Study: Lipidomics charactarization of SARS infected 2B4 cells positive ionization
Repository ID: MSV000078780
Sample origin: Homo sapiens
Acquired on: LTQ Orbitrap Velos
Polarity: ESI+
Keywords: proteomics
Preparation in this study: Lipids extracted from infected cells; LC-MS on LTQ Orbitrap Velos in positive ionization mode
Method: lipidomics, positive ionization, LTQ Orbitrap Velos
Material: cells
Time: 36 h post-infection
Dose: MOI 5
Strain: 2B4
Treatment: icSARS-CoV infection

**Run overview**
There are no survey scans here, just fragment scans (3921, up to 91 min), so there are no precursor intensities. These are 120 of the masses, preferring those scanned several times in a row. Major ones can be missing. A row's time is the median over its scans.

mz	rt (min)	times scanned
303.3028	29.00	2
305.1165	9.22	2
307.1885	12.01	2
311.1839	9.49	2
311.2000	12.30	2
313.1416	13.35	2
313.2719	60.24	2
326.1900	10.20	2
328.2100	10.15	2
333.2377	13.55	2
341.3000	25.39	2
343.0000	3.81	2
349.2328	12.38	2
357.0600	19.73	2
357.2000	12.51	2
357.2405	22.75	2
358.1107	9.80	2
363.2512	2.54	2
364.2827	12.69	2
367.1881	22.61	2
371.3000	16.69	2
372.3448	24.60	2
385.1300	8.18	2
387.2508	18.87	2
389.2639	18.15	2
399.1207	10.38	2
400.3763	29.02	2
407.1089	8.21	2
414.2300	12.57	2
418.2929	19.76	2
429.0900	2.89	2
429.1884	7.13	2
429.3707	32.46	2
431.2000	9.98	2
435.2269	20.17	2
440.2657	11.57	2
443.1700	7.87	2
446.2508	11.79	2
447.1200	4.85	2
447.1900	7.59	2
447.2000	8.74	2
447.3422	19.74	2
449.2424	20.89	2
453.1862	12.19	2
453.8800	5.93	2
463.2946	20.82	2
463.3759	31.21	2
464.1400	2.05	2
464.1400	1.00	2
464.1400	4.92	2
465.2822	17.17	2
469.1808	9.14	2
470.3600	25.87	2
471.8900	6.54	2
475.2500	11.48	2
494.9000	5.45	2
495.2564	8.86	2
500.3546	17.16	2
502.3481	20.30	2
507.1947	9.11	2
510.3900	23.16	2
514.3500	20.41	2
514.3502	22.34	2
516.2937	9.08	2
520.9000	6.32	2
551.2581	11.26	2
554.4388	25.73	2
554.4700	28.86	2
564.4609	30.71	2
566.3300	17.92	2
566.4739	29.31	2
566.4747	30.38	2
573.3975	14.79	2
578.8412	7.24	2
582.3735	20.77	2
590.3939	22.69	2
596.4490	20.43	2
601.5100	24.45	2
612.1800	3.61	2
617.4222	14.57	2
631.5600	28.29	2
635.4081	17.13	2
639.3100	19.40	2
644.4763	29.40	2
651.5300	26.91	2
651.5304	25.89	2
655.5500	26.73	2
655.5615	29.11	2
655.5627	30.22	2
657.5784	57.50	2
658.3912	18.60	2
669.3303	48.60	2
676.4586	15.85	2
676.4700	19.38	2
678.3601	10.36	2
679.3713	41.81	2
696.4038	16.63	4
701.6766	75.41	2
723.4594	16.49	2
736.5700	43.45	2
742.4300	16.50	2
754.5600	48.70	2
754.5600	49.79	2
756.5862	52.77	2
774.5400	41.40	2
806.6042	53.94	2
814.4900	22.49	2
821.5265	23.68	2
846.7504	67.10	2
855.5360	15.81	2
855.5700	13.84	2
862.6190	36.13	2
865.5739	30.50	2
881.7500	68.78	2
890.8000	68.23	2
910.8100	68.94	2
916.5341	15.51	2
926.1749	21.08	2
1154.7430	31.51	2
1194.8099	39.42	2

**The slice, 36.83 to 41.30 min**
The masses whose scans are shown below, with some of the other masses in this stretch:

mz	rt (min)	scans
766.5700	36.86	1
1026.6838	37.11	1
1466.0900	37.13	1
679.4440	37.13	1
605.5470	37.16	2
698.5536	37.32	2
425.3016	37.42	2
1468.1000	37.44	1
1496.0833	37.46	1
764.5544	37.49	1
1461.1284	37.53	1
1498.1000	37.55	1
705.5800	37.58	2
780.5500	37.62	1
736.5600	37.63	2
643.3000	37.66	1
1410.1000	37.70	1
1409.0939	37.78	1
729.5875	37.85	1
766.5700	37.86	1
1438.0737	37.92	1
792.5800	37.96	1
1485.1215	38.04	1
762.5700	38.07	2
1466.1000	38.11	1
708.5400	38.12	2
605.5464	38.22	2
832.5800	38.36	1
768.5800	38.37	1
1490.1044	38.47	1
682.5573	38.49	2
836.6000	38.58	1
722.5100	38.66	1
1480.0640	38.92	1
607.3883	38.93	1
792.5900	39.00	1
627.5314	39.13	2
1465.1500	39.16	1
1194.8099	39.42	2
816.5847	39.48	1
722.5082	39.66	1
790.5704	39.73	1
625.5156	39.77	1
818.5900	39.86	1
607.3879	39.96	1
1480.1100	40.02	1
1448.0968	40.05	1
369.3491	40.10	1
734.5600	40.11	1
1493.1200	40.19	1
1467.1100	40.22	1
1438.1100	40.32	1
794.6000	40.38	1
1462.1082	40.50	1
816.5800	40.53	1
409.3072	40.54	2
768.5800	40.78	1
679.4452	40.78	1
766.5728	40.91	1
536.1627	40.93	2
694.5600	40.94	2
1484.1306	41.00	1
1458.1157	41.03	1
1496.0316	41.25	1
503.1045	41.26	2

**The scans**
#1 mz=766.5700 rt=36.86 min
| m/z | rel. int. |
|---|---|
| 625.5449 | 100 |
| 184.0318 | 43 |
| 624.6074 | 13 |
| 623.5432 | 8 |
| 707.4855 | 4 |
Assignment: Composition C44H81NO7P+; not identified further. Likely class: Glycerophospholipids.
Peaks: m/z 624.6074 C43H78NO+

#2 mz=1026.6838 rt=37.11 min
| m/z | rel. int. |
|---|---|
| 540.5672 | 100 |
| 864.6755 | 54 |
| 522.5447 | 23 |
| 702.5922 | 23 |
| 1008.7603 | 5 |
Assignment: Best ion formula, uncertain: C52H100NO18+. A better scan would help confirm this. Some main peaks are unassigned, so the spectrum may be mixed.

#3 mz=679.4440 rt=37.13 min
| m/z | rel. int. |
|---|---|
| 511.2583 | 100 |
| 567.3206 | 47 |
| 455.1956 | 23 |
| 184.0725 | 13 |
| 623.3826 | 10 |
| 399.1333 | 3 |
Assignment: Ion C42H64O5P+, likely [M+H]+ of C42H63O5P; structure open. Likely class: Organic phosphoric acids and derivatives.
Peaks: m/z 623.3826 C38H56O5P+; m/z 567.3206 C34H48O5P+; m/z 511.2583 C30H40O5P+; m/z 455.1956 C26H32O5P+

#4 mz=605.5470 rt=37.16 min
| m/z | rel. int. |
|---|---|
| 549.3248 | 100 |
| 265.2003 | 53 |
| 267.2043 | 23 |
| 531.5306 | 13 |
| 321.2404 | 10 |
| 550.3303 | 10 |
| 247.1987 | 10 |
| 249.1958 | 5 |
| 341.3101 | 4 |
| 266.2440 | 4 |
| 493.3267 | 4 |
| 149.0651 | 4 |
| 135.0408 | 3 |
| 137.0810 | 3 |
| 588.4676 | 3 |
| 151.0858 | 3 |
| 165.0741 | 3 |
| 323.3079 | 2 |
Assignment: Composition C39H73O4+; not identified further. A better scan would help confirm this. Some main peaks are unassigned, so the spectrum may be mixed.

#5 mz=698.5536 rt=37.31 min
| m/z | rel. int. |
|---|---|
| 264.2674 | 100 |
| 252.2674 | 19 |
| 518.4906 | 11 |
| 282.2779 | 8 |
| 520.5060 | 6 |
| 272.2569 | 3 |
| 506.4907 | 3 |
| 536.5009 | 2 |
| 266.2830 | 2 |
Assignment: HexCer 18:1;O2/16:1, C40H75NO8, [M+H]+; hexosylceramide by its class-specific fragments. Double-bond positions are not determined.
Peaks: m/z 520.5060 C34H66NO2+; m/z 518.4906 C34H64NO2+; m/z 282.2779 C18H36NO+; m/z 264.2674 C18H34N+; m/z 252.2674 C17H34N+

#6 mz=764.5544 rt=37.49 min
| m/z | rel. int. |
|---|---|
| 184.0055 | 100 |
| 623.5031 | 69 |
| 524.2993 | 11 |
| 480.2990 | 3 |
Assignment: Best ion formula, uncertain: C44H79NO7P+. A better scan would help confirm this.
Peaks: m/z 623.5031 C41H67O4+

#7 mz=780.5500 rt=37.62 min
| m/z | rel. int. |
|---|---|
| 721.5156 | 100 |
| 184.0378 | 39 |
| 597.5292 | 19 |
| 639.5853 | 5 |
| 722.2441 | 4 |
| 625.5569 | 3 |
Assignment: Likely the lipid PC 36:5 (C44H78NO8P, [M+H]+).
Peaks: m/z 721.5156 C42H74O7P+; m/z 184.0378 C11H6NO2+

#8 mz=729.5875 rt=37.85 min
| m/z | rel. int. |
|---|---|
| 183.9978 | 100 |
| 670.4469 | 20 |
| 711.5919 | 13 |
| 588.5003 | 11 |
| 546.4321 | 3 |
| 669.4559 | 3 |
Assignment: Best ion formula, uncertain: C41H82N2O6P+. A better scan would help confirm this. Some main peaks are unassigned, so the spectrum may be mixed.

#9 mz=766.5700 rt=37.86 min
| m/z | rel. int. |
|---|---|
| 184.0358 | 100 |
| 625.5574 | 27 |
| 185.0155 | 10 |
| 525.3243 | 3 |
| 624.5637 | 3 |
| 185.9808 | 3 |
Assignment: Best ion formula, uncertain: C44H81NO7P+. Likely class: Glycerophospholipids.
Peaks: m/z 184.0358 C4H11NO5P+

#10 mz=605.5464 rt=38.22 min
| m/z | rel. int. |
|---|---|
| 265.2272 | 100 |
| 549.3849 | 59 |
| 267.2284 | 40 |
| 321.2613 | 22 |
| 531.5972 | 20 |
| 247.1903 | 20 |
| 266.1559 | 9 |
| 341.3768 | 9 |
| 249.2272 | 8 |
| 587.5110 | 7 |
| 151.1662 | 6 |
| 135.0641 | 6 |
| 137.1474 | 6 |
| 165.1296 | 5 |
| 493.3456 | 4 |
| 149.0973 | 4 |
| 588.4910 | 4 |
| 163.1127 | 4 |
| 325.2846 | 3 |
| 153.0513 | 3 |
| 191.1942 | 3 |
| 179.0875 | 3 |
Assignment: Composition C39H73O4+; not identified further. A better scan would help confirm this.

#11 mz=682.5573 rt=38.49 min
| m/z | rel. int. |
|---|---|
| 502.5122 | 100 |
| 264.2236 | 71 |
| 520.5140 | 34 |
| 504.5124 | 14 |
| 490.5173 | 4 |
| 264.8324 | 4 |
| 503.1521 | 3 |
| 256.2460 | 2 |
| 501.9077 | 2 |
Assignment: Likely inorganic or metal-containing ion.

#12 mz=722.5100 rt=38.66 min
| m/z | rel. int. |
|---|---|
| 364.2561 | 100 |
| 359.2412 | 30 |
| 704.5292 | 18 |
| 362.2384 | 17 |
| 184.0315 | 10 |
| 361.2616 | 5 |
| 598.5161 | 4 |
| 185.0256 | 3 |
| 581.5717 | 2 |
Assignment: Best ion formula, uncertain: C41H73NO7P+. A better scan would help confirm this.

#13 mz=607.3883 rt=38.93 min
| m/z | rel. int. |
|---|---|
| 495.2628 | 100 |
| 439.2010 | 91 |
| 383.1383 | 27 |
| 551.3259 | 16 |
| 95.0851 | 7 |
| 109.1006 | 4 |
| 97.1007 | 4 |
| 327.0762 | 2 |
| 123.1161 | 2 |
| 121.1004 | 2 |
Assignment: Ion C38H56O4P+, likely [M+H]+ of C38H55O4P; structure open. Likely class: Organic phosphoric acids and derivatives.
Ranked candidates for C38H55O4P [M+H]+: CC(C)(C)c1ccc(OP(=O)(Oc2ccc(C(C)(C)C)cc2C(C)(C)C)Oc2ccc(C(C)(C)C)cc2C(C)(C)C)cc1 (in silico), p=0.16; (2-tert-butylphenyl) bis(2,4-ditert-butylphenyl) phosphate, CC(C)(C)c1ccc(OP(=O)(Oc2ccccc2C(C)(C)C)Oc2ccc(C(C)(C)C)cc2C(C)(C)C)c(C(C)(C)C)c1, p=0.04; none of these, p=0.80
Peaks: m/z 551.3259 C34H48O4P+; m/z 495.2628 C30H40O4P+; m/z 439.2010 C26H32O4P+; m/z 383.1383 C22H24O4P+; m/z 109.1006 C8H13+; m/z 95.0851 C7H11+

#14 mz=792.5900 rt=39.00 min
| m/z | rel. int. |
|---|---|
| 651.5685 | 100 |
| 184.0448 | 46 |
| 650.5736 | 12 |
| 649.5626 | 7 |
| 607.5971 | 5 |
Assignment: Best ion formula, uncertain: C46H83NO7P+. Likely class: Glycerophospholipids.
Peaks: m/z 651.5685 C44H75O3+; m/z 649.5626 C41H78O3P+; m/z 607.5971 C40H79O3+

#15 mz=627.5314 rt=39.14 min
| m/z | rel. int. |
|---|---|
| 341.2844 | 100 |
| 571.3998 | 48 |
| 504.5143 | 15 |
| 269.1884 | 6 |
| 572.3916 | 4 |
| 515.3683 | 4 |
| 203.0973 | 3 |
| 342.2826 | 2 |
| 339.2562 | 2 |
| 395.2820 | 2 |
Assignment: Best ion formula, uncertain: C41H71O4+. A better scan would help confirm this.

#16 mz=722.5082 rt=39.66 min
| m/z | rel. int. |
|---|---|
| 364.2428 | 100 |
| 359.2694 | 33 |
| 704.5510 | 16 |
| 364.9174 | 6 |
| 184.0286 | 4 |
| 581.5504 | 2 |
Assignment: Best ion formula, uncertain: C41H73NO7P+.

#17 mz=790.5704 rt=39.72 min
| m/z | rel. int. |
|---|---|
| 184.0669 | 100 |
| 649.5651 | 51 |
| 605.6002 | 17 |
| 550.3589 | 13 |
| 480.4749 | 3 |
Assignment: Best ion formula, uncertain: C46H81NO7P+. Some main peaks are unassigned, so the spectrum may be mixed.

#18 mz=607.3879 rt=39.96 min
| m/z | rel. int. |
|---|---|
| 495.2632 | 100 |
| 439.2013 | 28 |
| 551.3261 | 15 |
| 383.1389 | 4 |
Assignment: Ion C38H56O4P+, likely [M+H]+ of C38H55O4P; structure open. Likely class: Organic phosphoric acids and derivatives.
Ranked candidates for C38H55O4P [M+H]+: CC(C)(C)c1ccc(OP(=O)(Oc2ccc(C(C)(C)C)cc2C(C)(C)C)Oc2ccc(C(C)(C)C)cc2C(C)(C)C)cc1 (in silico), p=0.16; (2-tert-butylphenyl) bis(2,4-ditert-butylphenyl) phosphate, CC(C)(C)c1ccc(OP(=O)(Oc2ccccc2C(C)(C)C)Oc2ccc(C(C)(C)C)cc2C(C)(C)C)c(C(C)(C)C)c1, p=0.04; none of these, p=0.80
Peaks: m/z 551.3261 C34H48O4P+; m/z 495.2632 C30H40O4P+; m/z 439.2013 C26H32O4P+; m/z 383.1389 C22H24O4P+

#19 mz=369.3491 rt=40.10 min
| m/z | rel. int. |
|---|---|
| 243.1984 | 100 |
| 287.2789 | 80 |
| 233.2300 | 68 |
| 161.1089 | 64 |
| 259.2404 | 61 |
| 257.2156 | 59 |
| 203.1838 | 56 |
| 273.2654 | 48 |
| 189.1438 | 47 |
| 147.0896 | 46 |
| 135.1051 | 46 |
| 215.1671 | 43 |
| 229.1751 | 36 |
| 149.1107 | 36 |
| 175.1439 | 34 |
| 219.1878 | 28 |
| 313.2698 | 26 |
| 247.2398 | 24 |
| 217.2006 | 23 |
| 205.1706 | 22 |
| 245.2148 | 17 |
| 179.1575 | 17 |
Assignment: Best ion formula, uncertain: C27H45+. A better scan would help confirm this. Some main peaks are unassigned, so the spectrum may be mixed.

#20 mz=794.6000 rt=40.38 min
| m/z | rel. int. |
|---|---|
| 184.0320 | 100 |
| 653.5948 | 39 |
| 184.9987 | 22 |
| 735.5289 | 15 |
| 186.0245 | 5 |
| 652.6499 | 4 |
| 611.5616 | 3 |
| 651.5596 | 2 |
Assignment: Best ion formula, uncertain: C46H85NO7P+. A better scan would help confirm this.

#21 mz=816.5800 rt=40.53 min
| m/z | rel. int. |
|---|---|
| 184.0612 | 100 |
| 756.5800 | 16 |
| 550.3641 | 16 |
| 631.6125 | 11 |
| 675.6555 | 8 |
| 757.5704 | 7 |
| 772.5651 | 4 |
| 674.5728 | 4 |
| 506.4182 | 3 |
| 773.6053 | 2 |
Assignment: A weak lead: PC O-38:5, C46H84NO7P, [M+Na]+. This ion alone may not settle the call.
Peaks: m/z 550.3641 C31H53NO5P+

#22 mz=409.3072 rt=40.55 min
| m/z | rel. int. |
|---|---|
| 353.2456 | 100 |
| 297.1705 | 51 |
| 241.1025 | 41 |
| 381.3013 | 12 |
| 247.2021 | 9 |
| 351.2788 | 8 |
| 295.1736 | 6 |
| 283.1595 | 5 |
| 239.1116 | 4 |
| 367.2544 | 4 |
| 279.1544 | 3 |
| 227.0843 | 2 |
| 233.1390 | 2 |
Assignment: Best ion formula, uncertain: C28H41O2+. A better scan would help confirm this. Some main peaks are unassigned, so the spectrum may be mixed.

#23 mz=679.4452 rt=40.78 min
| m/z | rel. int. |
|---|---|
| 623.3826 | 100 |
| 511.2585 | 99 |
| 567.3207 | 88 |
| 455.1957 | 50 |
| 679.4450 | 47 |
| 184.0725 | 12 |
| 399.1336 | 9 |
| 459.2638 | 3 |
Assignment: Ion C42H64O5P+, likely [M+H]+ of C42H63O5P; structure open. Likely class: Organic phosphoric acids and derivatives.
Peaks: m/z 679.4450 C42H64O5P+ precursor; m/z 623.3826 C38H56O5P+; m/z 567.3207 C34H48O5P+; m/z 511.2585 C30H40O5P+; m/z 455.1957 C26H32O5P+; m/z 399.1336 C22H24O5P+

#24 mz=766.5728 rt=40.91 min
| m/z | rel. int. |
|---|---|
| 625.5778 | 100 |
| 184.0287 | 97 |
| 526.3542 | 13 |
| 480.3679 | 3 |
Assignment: Best ion formula, uncertain: C44H81NO7P+. A better scan would help confirm this.

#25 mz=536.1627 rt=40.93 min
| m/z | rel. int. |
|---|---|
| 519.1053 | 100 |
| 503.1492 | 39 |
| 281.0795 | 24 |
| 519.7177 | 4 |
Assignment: Likely siloxane background ion. A better scan would help confirm this.

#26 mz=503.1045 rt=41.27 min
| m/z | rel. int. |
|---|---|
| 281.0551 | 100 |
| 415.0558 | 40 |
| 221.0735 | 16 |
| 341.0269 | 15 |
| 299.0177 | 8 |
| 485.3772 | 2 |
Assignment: Likely siloxane background ion. A better scan would help confirm this.

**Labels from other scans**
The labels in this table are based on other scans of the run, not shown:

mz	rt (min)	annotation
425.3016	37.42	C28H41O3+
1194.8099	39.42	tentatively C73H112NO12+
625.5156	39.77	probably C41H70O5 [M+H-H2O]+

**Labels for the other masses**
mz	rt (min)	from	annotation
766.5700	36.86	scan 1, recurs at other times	C44H81NO7P+ (perhaps background, or a peak's tail)
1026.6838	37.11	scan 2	tentatively C52H100NO18+ (the spectrum may be mixed)
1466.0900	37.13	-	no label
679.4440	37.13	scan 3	probably C42H63O5P [M+H]+
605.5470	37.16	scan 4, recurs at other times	probably C39H73O4+ (the spectrum may be mixed) (perhaps background, or a peak's tail)
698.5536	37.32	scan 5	HexCer 18:1;O2/16:1, C40H75NO8 [M+H]+
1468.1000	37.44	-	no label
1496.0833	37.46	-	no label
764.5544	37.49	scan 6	tentatively C44H79NO7P+
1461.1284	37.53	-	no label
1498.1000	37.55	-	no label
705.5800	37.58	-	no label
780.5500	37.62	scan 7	likely PC 36:5, C44H78NO8P [M+H]+
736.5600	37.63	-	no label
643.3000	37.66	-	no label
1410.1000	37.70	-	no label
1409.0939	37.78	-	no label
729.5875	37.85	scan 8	tentatively C41H82N2O6P+ (the spectrum may be mixed)
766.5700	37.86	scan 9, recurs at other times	tentatively C44H81NO7P+ (perhaps background, or a peak's tail)
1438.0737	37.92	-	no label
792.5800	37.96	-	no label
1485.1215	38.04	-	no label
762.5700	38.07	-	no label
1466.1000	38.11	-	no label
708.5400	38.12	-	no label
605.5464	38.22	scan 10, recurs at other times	probably C39H73O4+ (perhaps background, or a peak's tail)
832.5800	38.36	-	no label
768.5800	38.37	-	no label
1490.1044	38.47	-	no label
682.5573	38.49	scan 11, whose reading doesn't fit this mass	no label
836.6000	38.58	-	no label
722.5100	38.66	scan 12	tentatively C41H73NO7P+
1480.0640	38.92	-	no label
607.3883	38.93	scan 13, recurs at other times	probably C38H55O4P [M+H]+ (perhaps background, or a peak's tail)
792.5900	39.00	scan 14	tentatively C46H83NO7P+
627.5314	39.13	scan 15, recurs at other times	tentatively C41H71O4+ (perhaps background, or a peak's tail)
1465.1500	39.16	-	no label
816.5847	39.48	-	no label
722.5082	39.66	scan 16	tentatively C41H73NO7P+
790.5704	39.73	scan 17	tentatively C46H81NO7P+ (the spectrum may be mixed)
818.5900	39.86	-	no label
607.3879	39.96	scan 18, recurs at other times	probably C38H55O4P [M+H]+ (perhaps background, or a peak's tail)
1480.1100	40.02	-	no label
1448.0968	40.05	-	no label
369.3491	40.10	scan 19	tentatively C27H45+ (the spectrum may be mixed)
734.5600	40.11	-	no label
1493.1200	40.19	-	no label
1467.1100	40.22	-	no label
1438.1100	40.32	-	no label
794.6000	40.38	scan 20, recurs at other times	tentatively C46H85NO7P+ (perhaps background, or a peak's tail)
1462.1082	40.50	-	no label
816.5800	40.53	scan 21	tentatively PC O-38:5, C46H84NO7P [M+Na]+
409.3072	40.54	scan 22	tentatively C28H41O2+ (the spectrum may be mixed)
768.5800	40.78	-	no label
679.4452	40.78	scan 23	probably C42H63O5P [M+H]+
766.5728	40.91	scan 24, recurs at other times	tentatively C44H81NO7P+ (perhaps background, or a peak's tail)
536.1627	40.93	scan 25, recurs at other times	probably a siloxane background ion (perhaps background, or a peak's tail)
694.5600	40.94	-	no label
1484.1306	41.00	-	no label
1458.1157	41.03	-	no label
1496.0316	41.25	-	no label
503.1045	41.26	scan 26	probably a siloxane background ion